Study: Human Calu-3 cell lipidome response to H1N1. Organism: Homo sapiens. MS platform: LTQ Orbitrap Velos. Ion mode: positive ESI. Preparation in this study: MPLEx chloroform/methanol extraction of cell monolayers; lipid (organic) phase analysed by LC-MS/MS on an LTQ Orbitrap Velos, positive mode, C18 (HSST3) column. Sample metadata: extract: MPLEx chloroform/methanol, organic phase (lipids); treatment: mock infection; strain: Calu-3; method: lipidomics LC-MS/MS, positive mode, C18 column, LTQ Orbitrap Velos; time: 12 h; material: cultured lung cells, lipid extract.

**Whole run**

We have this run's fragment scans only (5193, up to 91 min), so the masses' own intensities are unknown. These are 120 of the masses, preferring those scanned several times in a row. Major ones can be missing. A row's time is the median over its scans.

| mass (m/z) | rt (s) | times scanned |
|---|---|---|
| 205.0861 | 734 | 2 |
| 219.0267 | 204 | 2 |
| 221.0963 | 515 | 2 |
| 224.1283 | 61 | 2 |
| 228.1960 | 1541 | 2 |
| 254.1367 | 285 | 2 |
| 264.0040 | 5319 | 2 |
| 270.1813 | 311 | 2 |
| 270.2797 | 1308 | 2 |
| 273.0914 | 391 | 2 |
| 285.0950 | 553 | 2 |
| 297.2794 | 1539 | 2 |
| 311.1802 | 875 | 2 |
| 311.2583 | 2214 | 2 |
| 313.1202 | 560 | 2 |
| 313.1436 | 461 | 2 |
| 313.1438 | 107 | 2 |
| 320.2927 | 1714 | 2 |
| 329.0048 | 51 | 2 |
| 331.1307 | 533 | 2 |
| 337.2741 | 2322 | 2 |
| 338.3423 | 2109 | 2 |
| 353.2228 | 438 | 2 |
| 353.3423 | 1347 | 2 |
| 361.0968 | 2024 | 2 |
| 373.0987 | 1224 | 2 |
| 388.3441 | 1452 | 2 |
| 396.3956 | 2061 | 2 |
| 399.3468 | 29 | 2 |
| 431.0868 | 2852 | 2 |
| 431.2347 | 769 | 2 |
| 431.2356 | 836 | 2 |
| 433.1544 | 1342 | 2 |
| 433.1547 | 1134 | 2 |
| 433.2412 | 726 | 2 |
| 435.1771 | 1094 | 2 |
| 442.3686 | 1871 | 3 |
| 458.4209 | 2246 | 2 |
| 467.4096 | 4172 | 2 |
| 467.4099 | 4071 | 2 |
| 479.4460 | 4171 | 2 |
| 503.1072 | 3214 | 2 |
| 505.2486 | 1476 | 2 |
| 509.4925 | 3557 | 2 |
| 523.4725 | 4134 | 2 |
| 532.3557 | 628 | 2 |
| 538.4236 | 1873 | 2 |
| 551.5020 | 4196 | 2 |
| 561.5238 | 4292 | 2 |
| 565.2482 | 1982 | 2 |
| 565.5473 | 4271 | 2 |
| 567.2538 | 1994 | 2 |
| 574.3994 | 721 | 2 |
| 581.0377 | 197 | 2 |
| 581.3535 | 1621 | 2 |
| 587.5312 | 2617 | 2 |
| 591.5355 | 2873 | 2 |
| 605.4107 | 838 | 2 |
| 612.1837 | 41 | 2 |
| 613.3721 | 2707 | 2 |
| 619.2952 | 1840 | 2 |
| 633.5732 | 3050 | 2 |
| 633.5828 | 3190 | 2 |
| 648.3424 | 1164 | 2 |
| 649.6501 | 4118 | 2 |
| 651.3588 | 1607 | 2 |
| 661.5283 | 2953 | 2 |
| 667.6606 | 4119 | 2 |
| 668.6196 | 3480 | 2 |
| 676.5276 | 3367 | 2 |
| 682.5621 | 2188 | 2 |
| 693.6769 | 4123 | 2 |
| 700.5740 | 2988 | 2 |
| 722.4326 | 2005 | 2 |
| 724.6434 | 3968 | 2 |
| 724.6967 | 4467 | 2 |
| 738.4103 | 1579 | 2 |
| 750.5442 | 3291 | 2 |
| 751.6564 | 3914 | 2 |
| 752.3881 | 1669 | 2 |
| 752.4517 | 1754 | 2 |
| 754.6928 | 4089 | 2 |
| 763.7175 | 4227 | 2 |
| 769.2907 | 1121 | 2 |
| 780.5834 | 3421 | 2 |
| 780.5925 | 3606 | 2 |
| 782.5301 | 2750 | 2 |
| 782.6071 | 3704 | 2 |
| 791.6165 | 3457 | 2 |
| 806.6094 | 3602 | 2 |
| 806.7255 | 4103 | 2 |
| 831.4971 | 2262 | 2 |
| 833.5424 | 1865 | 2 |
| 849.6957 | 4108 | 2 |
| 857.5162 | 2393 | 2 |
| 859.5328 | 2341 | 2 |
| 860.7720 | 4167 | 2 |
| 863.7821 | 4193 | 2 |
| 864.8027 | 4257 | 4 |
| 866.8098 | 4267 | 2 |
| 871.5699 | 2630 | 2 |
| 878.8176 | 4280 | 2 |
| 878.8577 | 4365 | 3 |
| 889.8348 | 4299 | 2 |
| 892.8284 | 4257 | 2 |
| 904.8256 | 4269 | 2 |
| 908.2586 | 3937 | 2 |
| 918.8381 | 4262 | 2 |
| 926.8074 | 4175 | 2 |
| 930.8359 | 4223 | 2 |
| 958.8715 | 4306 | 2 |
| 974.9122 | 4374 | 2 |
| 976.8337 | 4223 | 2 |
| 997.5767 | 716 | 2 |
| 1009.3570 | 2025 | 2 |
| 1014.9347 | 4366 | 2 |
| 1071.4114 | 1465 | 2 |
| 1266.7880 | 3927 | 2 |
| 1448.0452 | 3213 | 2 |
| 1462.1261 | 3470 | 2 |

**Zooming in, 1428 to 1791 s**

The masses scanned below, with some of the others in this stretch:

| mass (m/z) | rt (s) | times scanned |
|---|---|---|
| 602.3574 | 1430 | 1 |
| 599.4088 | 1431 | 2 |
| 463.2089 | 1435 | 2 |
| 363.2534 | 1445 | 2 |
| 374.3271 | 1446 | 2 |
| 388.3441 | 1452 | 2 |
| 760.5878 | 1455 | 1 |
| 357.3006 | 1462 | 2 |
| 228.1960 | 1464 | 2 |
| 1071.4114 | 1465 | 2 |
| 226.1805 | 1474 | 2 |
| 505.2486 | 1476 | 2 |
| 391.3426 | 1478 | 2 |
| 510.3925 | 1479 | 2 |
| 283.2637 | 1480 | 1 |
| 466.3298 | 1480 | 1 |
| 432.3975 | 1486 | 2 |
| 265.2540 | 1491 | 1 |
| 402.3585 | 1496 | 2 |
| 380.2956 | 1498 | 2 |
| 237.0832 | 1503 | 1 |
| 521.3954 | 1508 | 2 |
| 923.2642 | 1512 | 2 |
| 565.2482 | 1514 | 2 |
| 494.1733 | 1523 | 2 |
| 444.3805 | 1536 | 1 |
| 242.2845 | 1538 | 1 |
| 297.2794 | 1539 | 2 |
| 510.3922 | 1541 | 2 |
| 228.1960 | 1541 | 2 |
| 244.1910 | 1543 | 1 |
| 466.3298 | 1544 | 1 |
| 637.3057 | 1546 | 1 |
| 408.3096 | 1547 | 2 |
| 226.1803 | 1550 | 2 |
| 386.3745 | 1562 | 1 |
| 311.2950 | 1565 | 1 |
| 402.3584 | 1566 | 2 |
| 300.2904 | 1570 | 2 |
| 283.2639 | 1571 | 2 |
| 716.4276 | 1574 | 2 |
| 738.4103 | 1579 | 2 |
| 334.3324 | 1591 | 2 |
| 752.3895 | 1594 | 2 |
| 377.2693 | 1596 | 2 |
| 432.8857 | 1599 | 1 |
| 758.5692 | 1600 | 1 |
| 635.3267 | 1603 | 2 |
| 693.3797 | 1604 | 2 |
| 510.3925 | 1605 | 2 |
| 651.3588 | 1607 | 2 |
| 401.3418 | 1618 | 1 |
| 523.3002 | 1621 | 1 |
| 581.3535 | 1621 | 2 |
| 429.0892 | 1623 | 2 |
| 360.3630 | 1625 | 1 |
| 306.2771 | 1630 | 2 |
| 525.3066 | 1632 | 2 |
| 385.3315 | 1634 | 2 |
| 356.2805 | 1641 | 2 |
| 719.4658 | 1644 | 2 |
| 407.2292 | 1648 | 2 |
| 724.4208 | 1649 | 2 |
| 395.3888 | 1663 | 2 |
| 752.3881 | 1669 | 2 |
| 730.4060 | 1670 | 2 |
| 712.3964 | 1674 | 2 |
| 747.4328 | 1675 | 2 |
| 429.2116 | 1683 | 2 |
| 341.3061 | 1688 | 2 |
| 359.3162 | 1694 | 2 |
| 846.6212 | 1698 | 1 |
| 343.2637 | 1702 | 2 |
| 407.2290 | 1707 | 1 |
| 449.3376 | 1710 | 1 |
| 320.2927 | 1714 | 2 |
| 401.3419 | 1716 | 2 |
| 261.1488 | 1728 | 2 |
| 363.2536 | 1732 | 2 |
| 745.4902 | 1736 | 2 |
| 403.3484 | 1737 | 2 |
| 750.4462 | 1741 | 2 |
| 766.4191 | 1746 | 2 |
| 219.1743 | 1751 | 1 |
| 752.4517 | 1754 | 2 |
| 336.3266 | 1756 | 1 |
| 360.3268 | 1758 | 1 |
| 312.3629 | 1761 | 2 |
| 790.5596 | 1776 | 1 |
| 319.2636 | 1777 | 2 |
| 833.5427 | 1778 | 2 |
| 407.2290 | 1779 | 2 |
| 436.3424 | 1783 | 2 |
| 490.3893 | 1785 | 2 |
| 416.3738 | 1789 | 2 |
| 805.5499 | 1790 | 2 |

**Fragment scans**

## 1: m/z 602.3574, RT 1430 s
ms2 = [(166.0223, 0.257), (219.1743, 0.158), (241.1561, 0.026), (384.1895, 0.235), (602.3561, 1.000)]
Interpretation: Likely Cn1c(=O)n(Cc2cc(C(C)(C)C)c(O)c(C(C)(C)C)c2)c(=O)n(Cc2cc(C(C)(C)C)c(O)c(C(C)(C)C)c2)c1=O (C34H49N3O5, [M+Na]+). Likely class: Benzene and substituted derivatives.
Chance of each structure for C34H49N3O5 [M+Na]+: Cn1c(=O)n(Cc2cc(C(C)(C)C)c(O)c(C(C)(C)C)c2)c(=O)n(Cc2cc(C(C)(C)C)c(O)c(C(C)(C)C)c2)c1=O: 0.77; something else: 0.23
Peak assignments: 166.0223: C4H5N3NaO3+; 219.1743: C15H23O+ (*Cc1cc(C(C)(C)C)c(O)c(C(C)(C)C)c1); 241.1561: C15H22NaO+; 384.1895: C19H27N3NaO4+; 602.3561: precursor

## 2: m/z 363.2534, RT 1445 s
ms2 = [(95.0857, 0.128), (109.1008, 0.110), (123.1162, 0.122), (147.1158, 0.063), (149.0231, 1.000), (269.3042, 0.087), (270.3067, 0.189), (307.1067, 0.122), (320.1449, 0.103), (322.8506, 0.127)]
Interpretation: The ion is C22H35O4+.
Peak assignments: 95.0857: C7H11+; 109.1008: C8H13+; 123.1162: C9H15+; 149.0231: C8H5O3+

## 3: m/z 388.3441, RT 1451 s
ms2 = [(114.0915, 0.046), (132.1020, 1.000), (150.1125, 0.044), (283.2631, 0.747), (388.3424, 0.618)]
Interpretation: Likely 2-[bis(2-hydroxyethyl)amino]ethyl hexadecanoate, CCCCCCCCCCCCCCCC(=O)OCCN(CCO)CCO or a close isomer (C22H45NO4, [M+H]+).
Peak assignments: 114.0915: C6H12NO+; 132.1020: C6H14NO2+; 150.1125: C6H16NO3+; 283.2631: C18H35O2+; 388.3424: precursor

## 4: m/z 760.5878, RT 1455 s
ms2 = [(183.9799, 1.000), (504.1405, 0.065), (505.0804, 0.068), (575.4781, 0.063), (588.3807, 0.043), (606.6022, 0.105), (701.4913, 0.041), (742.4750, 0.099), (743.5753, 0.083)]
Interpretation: Tentative composition C42H83NO8P+.
Peak assignments: 575.4781: C33H68O5P+

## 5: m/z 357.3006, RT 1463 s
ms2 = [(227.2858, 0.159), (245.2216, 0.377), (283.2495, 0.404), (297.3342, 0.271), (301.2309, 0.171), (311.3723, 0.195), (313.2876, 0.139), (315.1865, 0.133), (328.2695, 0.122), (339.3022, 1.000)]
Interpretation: Tentative composition C21H41O4+.

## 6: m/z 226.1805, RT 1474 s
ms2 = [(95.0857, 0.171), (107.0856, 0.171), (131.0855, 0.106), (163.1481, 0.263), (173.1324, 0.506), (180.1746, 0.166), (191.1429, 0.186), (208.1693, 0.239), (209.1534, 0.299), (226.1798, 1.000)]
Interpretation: The ion is C13H24NO2+.
Peak assignments: 95.0857: C7H11+; 107.0856: C8H11+; 131.0855: C10H11+; 163.1481: C12H19+; 173.1324: C13H17+; 180.1746: C12H22N+; 191.1429: C13H19O+; 208.1693: C13H22NO+; 209.1534: C13H21O2+; 226.1798: precursor

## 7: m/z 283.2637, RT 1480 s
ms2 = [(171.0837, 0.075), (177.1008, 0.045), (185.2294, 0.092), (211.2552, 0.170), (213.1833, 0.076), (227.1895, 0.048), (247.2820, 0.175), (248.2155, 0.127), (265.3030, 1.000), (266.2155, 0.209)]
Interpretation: The ion is C18H35O2+. A better scan would help confirm this. Much of the strong signal is not assigned to this ion.

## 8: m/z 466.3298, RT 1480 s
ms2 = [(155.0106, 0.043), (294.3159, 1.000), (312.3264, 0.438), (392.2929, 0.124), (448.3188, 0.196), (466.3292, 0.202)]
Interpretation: Likely formula C23H48NO6P ([M+H]+, ion C23H49NO6P+).
Peak assignments: 155.0106: C3H8O5P+; 294.3159: C20H40N+; 312.3264: C20H42NO+; 392.2929: C20H43NO4P+; 448.3188: C23H47NO5P+; 466.3292: precursor

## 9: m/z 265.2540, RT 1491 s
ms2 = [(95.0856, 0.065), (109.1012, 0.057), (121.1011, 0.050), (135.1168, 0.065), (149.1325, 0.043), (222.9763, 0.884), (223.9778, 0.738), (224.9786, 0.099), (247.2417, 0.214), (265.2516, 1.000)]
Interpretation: The ion is C18H33O+.

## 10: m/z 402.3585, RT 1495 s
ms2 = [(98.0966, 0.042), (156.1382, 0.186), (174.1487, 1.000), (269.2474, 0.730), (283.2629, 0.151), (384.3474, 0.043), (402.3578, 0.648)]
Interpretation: Likely formula C23H47NO4 ([M+H]+, ion C23H48NO4+).
Peak assignments: 98.0966: C6H12N+; 156.1382: C9H18NO+; 174.1487: C9H20NO2+; 269.2474: C17H33O2+; 283.2629: C18H35O2+; 384.3474: C23H46NO3+; 402.3578: precursor

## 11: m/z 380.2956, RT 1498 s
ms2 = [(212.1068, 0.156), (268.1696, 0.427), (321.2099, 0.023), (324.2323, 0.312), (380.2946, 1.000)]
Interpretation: Likely formula C26H37NO ([M+H]+, ion C26H38NO+).
Chance of each structure for C26H37NO [M+H]+: 2-phenyl-N-(2,4,6-tritert-butylphenyl)acetamide, CC(C)(C)c1cc(C(C)(C)C)c(NC(=O)Cc2ccccc2)c(C(C)(C)C)c1: 0.22; Cc1ccc(C(=O)Nc2c(C(C)(C)C)cc(C(C)(C)C)cc2C(C)(C)C)cc1 (in silico): 0.04; something else: 0.74
Peak assignments: 212.1068: C14H14NO+; 268.1696: C18H22NO+; 324.2323: C22H30NO+; 380.2946: precursor

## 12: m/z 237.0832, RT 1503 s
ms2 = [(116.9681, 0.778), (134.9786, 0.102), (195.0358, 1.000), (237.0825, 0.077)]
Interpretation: Likely inorganic or metal-containing ion.

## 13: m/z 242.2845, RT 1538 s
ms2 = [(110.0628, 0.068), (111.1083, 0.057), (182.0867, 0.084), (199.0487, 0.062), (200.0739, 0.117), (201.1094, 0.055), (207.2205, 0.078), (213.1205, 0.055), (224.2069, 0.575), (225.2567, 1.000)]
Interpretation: The ion is C16H36N+.
Peak assignments: 225.2567: C16H33+

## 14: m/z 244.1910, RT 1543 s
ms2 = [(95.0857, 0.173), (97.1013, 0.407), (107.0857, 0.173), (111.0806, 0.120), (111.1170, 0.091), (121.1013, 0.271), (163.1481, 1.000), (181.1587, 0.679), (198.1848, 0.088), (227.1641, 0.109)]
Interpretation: The ion is C13H26NO3+.
Peak assignments: 95.0857: C7H11+; 97.1013: C7H13+; 107.0857: C8H11+; 111.0806: C7H11O+; 111.1170: C8H15+; 121.1013: C9H13+; 163.1481: C12H19+; 181.1587: C12H21O+; 198.1848: C12H24NO+; 227.1641: C13H23O3+

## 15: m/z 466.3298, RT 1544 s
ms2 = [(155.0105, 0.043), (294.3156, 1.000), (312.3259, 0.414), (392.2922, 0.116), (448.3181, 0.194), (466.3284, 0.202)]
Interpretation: Likely formula C23H48NO6P ([M+H]+, ion C23H49NO6P+).
Peak assignments: 155.0105: C3H8O5P+; 294.3156: C20H40N+; 312.3259: C20H42NO+; 392.2922: C20H43NO4P+; 448.3181: C23H47NO5P+; 466.3284: precursor

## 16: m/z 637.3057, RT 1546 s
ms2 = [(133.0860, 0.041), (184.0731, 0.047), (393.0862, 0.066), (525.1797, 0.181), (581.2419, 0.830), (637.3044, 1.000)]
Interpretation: Losses from the precursor: C4H8 to 581.2419. Formula candidates: C29H49O15+ 0.43. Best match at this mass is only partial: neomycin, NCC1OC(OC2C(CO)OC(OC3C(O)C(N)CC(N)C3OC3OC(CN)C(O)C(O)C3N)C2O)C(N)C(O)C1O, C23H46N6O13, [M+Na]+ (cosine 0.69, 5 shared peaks).

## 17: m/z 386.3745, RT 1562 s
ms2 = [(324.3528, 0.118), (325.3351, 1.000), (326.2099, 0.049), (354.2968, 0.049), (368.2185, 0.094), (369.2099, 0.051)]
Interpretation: Formula candidates: C22H48N3O2+ 0.17.

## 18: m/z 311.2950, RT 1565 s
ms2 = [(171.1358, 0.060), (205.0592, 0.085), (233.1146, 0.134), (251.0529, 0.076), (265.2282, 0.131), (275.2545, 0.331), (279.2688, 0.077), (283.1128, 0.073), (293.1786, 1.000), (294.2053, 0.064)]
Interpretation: Tentative composition C20H39O2+. Another ion of the same compound would help confirm this.

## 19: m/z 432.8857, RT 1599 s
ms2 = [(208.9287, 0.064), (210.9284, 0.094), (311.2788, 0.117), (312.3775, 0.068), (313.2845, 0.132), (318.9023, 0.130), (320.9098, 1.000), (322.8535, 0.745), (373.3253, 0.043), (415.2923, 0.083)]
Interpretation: Likely inorganic or metal-containing ion. A better scan would help confirm this.

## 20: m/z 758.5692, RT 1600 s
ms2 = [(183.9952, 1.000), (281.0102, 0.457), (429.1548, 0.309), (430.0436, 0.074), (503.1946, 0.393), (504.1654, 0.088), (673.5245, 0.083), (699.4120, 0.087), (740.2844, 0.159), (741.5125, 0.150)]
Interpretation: Likely formula C42H80NO8P ([M+H]+, ion C42H81NO8P+).

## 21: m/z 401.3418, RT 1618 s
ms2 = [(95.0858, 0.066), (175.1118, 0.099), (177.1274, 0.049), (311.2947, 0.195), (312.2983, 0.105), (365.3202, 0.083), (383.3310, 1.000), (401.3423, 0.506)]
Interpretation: The ion is C27H45O2+.
Peak assignments: 95.0858: C7H11+; 175.1118: C12H15O+; 177.1274: C12H17O+; 311.2947: C20H39O2+; 365.3202: C27H41+; 383.3310: C27H43O+; 401.3423: precursor

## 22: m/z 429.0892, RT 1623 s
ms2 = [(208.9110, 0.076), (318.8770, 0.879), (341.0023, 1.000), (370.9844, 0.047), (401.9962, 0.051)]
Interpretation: Likely siloxane background ion. A better scan would help confirm this.

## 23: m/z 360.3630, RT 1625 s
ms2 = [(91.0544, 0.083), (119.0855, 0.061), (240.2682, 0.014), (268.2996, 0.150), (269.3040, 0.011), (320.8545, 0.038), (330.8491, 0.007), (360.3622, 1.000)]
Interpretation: [M]+ of C25H46N: Cetalkonium, CCCCCCCCCCCCCCCC[N+](C)(C)Cc1ccccc1, or an isomer much like it.
Chance of each structure for C25H46N [M]+: Cetalkonium, CCCCCCCCCCCCCCCC[N+](C)(C)Cc1ccccc1: 0.46; something else: 0.54
Peak assignments: 91.0544: C7H7+; 119.0855: C9H11+; 240.2682: C16H34N+; 268.2996: C18H38N+; 360.3622: precursor

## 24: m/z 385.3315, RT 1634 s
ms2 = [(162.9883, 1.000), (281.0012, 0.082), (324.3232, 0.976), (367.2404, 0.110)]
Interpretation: The ion is C23H45O4+. A better scan would help confirm this.

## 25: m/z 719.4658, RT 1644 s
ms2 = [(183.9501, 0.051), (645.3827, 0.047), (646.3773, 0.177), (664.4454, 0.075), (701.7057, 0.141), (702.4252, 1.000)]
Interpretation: Tentative composition C42H61N4O6+. What was isolated is the M+2 isotope of that ion.

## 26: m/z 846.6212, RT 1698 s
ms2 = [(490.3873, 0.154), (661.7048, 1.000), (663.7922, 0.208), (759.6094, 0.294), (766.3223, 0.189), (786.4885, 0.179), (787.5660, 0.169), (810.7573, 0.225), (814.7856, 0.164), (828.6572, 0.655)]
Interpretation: Tentative composition C46H89NO10P+. A better scan would help confirm this. Much of the strong signal is not assigned to this ion.

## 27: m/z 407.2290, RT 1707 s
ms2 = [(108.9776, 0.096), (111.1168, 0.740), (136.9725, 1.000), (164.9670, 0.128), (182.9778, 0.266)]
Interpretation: Likely formula C20H38O4S2 ([M+H]+, ion C20H39O4S2+).
Chance of each structure for C20H38O4S2 [M+H]+: CCCCC(CC)COC(=O)CSSCC(=O)OCC(CC)CCCC: 0.14; CC(C)CCCCCOC(=O)CSSCC(=O)OCCCCCC(C)C: 0.12; octyl 2-[(2-octoxy-2-oxoethyl)disulfanyl]acetate, CCCCCCCCOC(=O)CSSCC(=O)OCCCCCCCC: 0.06; something else: 0.68
Peak assignments: 108.9776: C2H5OS2+; 111.1168: C8H15+; 136.9725: C3H5O2S2+; 164.9670: C4H5O3S2+; 182.9778: C4H7O4S2+

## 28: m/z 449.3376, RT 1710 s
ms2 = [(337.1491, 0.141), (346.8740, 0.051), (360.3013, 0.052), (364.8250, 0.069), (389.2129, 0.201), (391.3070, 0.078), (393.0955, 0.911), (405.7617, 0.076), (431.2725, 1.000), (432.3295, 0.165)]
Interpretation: Tentative composition C26H45N2O4+. A better scan would help confirm this. Much of the strong signal is not assigned to this ion.

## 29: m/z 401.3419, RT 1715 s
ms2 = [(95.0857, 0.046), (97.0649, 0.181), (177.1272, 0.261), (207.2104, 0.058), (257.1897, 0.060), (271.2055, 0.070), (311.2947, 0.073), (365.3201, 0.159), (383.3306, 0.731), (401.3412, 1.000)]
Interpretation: Level 3: C27H44O2 | [M+H]+ | 7-alpha-hydroxy-4-cholesten-3-one or isomer | CC(CCCC(C)C)C1CCC2C3C(O)CC4=CC(=O)CCC4(C)C3CCC12C Alternative with the same formula: 7alpha-Hydroxy-4-cholesten-3-one (CC(C)CCCC(C)C1CCC2C3C(O)C=C4CC(=O)CCC4(C)C3CCC12C).
Peak assignments: 95.0857: C7H11+; 97.0649: C6H9O+; 177.1272: C12H17O+; 207.2104: C15H27+; 257.1897: C18H25O+; 271.2055: C19H27O+; 365.3201: C27H41+; 383.3306: C27H43O+; 401.3412: precursor

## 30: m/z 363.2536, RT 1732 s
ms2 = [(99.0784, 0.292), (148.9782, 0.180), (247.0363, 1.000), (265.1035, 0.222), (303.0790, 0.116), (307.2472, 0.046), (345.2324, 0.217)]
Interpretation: The ion is C22H35O4+. A better scan would help confirm this. Much of the strong signal is not assigned to this ion.

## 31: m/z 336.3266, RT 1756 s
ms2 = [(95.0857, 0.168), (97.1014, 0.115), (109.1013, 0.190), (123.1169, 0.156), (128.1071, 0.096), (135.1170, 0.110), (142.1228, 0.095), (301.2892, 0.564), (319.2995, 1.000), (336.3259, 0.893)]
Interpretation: The ion is C22H42NO+.
Peak assignments: 95.0857: C7H11+; 97.1014: C7H13+; 109.1013: C8H13+; 123.1169: C9H15+; 128.1071: C7H14NO+; 135.1170: C10H15+; 142.1228: C8H16NO+; 301.2892: C22H37+; 319.2995: C22H39O+; 336.3259: precursor

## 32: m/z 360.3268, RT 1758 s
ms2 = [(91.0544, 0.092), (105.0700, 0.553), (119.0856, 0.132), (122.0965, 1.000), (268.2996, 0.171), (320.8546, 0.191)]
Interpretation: Likely C16 0 N-Acyl 2-phenylethylamine, CCCCCCCCCCCCCCCC(=O)NCCc1ccccc1 or a close isomer (C24H41NO, [M+H]+). Likely class: Fatty Acyls.
Chance of each structure for C24H41NO [M+H]+: C16 0 N-Acyl 2-phenylethylamine, CCCCCCCCCCCCCCCC(=O)NCCc1ccccc1: 0.36; something else: 0.64
Peak assignments: 91.0544: C7H7+; 105.0700: C8H9+; 119.0856: C9H11+; 122.0965: C8H12N+; 268.2996: C18H38N+

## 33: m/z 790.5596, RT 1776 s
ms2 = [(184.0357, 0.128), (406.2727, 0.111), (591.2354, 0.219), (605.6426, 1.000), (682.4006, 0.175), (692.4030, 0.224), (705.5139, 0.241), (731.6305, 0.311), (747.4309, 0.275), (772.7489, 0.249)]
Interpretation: Tentative composition C42H81NO10P+. A better scan would help confirm this. Much of the strong signal is not assigned to this ion.

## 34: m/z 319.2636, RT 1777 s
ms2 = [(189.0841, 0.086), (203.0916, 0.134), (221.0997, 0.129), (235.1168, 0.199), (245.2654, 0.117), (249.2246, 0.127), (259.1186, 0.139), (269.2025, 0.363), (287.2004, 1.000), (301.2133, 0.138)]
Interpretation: The ion is C21H35O2+. A better scan would help confirm this. Much of the strong signal is not assigned to this ion.

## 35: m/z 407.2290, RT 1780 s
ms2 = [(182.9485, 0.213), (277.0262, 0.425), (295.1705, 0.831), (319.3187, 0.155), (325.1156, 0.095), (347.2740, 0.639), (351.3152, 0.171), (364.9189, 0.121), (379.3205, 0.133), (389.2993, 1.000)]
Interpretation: The ion is C20H39O4S2+. A better scan would help confirm this.

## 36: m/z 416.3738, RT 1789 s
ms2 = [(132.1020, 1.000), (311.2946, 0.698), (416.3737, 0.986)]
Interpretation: The ion is C24H50NO4+. Likely class: Fatty Acyls.
Peak assignments: 132.1020: C6H14NO2+; 311.2946: C20H39O2+; 416.3737: precursor

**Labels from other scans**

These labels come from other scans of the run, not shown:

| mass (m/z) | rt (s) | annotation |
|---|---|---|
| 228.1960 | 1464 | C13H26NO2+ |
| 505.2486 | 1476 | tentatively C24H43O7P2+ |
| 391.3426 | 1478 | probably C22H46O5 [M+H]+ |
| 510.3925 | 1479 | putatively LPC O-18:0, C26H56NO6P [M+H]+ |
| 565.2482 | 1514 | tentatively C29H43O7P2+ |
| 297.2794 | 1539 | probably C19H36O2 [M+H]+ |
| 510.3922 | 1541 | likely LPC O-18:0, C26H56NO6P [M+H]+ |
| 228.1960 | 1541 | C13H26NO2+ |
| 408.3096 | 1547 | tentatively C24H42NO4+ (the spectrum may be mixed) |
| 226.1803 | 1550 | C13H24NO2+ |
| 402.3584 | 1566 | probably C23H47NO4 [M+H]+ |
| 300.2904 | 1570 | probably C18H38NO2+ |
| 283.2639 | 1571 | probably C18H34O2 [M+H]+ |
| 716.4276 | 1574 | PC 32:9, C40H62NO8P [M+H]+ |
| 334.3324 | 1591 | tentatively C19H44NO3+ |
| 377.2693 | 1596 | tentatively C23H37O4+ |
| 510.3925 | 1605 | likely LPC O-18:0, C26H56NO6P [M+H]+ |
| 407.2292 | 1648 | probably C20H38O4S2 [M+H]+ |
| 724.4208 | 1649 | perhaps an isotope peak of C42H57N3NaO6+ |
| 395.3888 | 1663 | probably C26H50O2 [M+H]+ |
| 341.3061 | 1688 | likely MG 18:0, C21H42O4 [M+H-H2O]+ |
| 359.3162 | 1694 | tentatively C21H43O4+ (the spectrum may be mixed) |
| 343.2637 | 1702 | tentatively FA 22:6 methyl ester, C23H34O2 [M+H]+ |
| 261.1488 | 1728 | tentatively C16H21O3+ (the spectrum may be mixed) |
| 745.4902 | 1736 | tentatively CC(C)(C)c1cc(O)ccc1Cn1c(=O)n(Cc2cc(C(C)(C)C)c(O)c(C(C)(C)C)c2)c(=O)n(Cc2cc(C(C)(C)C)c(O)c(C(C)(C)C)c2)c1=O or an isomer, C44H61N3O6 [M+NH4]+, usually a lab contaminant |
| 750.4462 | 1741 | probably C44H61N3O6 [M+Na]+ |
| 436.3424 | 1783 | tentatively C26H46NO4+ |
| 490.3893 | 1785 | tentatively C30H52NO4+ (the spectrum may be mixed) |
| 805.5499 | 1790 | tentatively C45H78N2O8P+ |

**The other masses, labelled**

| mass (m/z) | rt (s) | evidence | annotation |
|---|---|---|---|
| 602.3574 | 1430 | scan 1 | likely Cn1c(=O)n(Cc2cc(C(C)(C)C)c(O)c(C(C)(C)C)c2)c(=O)n(Cc2cc(C(C)(C)C)c(O)c(C(C)(C)C)c2)c1=O, C34H49N3O5 [M+Na]+, usually a lab contaminant |
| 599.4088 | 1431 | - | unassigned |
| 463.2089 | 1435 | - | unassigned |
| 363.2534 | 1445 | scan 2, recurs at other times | C22H35O4+ (perhaps background, or a peak's tail) |
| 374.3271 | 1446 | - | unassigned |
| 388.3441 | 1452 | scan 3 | likely 2-[bis(2-hydroxyethyl)amino]ethyl hexadecanoate or an isomer, C22H45NO4 [M+H]+, usually a lab contaminant |
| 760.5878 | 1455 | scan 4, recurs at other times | tentatively C42H83NO8P+ (perhaps background, or a peak's tail) |
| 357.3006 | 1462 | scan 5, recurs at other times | tentatively C21H41O4+ (perhaps background, or a peak's tail) |
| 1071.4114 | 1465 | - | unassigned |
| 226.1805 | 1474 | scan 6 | C13H24NO2+ |
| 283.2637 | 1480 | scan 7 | probably C18H35O2+ (the spectrum may be mixed) |
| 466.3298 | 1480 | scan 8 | probably C23H48NO6P [M+H]+ |
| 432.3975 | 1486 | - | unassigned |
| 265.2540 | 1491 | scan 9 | probably C18H33O+ |
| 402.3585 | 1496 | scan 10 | probably C23H47NO4 [M+H]+ |
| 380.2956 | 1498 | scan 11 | probably C26H37NO [M+H]+ |
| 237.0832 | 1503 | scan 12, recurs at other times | probably an inorganic or metal-containing ion (perhaps background, or a peak's tail) |
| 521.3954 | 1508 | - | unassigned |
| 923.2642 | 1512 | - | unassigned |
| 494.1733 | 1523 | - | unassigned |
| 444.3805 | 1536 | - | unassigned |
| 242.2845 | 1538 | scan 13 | C16H36N+ |
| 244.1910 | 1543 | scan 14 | C13H26NO3+ |
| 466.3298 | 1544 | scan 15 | probably C23H48NO6P [M+H]+ |
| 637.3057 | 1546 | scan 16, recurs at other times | unassigned (perhaps background, or a peak's tail) |
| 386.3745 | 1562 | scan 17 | unassigned |
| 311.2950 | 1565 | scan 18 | tentatively C20H39O2+ |
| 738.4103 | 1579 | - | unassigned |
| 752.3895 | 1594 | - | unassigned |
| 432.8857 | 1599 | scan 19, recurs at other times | probably an inorganic or metal-containing ion (perhaps background, or a peak's tail) |
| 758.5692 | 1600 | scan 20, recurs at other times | probably C42H80NO8P [M+H]+ (perhaps background, or a peak's tail) |
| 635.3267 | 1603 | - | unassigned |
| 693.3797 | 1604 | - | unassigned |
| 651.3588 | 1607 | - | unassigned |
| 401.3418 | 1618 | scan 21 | C27H45O2+ |
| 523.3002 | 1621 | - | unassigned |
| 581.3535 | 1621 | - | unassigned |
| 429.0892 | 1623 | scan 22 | probably a siloxane background ion |
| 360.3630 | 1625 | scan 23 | Cetalkonium or an isomer, C25H46N [M]+, usually a lab contaminant |
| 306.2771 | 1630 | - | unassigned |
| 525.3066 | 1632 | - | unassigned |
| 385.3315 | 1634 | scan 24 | probably C23H45O4+ |
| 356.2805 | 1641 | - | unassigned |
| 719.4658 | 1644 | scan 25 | perhaps an isotope peak of C42H61N4O6+ |
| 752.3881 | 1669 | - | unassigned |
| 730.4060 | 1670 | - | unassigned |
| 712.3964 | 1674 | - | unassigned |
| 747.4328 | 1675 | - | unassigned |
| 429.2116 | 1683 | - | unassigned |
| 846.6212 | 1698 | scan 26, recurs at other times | tentatively C46H89NO10P+ (the spectrum may be mixed) (perhaps background, or a peak's tail) |
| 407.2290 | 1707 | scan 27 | probably C20H38O4S2 [M+H]+ |
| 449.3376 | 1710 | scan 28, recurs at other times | tentatively C26H45N2O4+ (the spectrum may be mixed) (perhaps background, or a peak's tail) |
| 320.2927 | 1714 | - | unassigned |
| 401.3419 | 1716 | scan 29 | tentatively 7-alpha-hydroxy-4-cholesten-3-one or an isomer, C27H44O2 [M+H]+ |
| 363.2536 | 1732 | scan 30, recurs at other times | probably C22H35O4+ (the spectrum may be mixed) (perhaps background, or a peak's tail) |
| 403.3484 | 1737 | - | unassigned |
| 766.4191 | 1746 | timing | probably [M+K]+ of the molecule that gives 750.4462 (C44H61N3O6) |
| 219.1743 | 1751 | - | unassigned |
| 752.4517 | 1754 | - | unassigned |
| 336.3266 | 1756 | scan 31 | C22H42NO+ |
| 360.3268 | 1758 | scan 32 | likely C16 0 N-Acyl 2-phenylethylamine or an isomer, C24H41NO [M+H]+ |
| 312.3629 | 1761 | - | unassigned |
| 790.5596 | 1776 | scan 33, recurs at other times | tentatively C42H81NO10P+ (the spectrum may be mixed) (perhaps background, or a peak's tail) |
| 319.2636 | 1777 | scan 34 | probably C21H35O2+ (the spectrum may be mixed) |
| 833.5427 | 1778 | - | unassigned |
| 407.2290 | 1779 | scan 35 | probably C20H39O4S2+ |
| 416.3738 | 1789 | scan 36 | C24H50NO4+ |

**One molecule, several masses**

- At 1741 s, 2 masses probably come from one molecule, C44H61N3O6: 750.4462 [M+Na]+ and 766.4191 [M+K]+.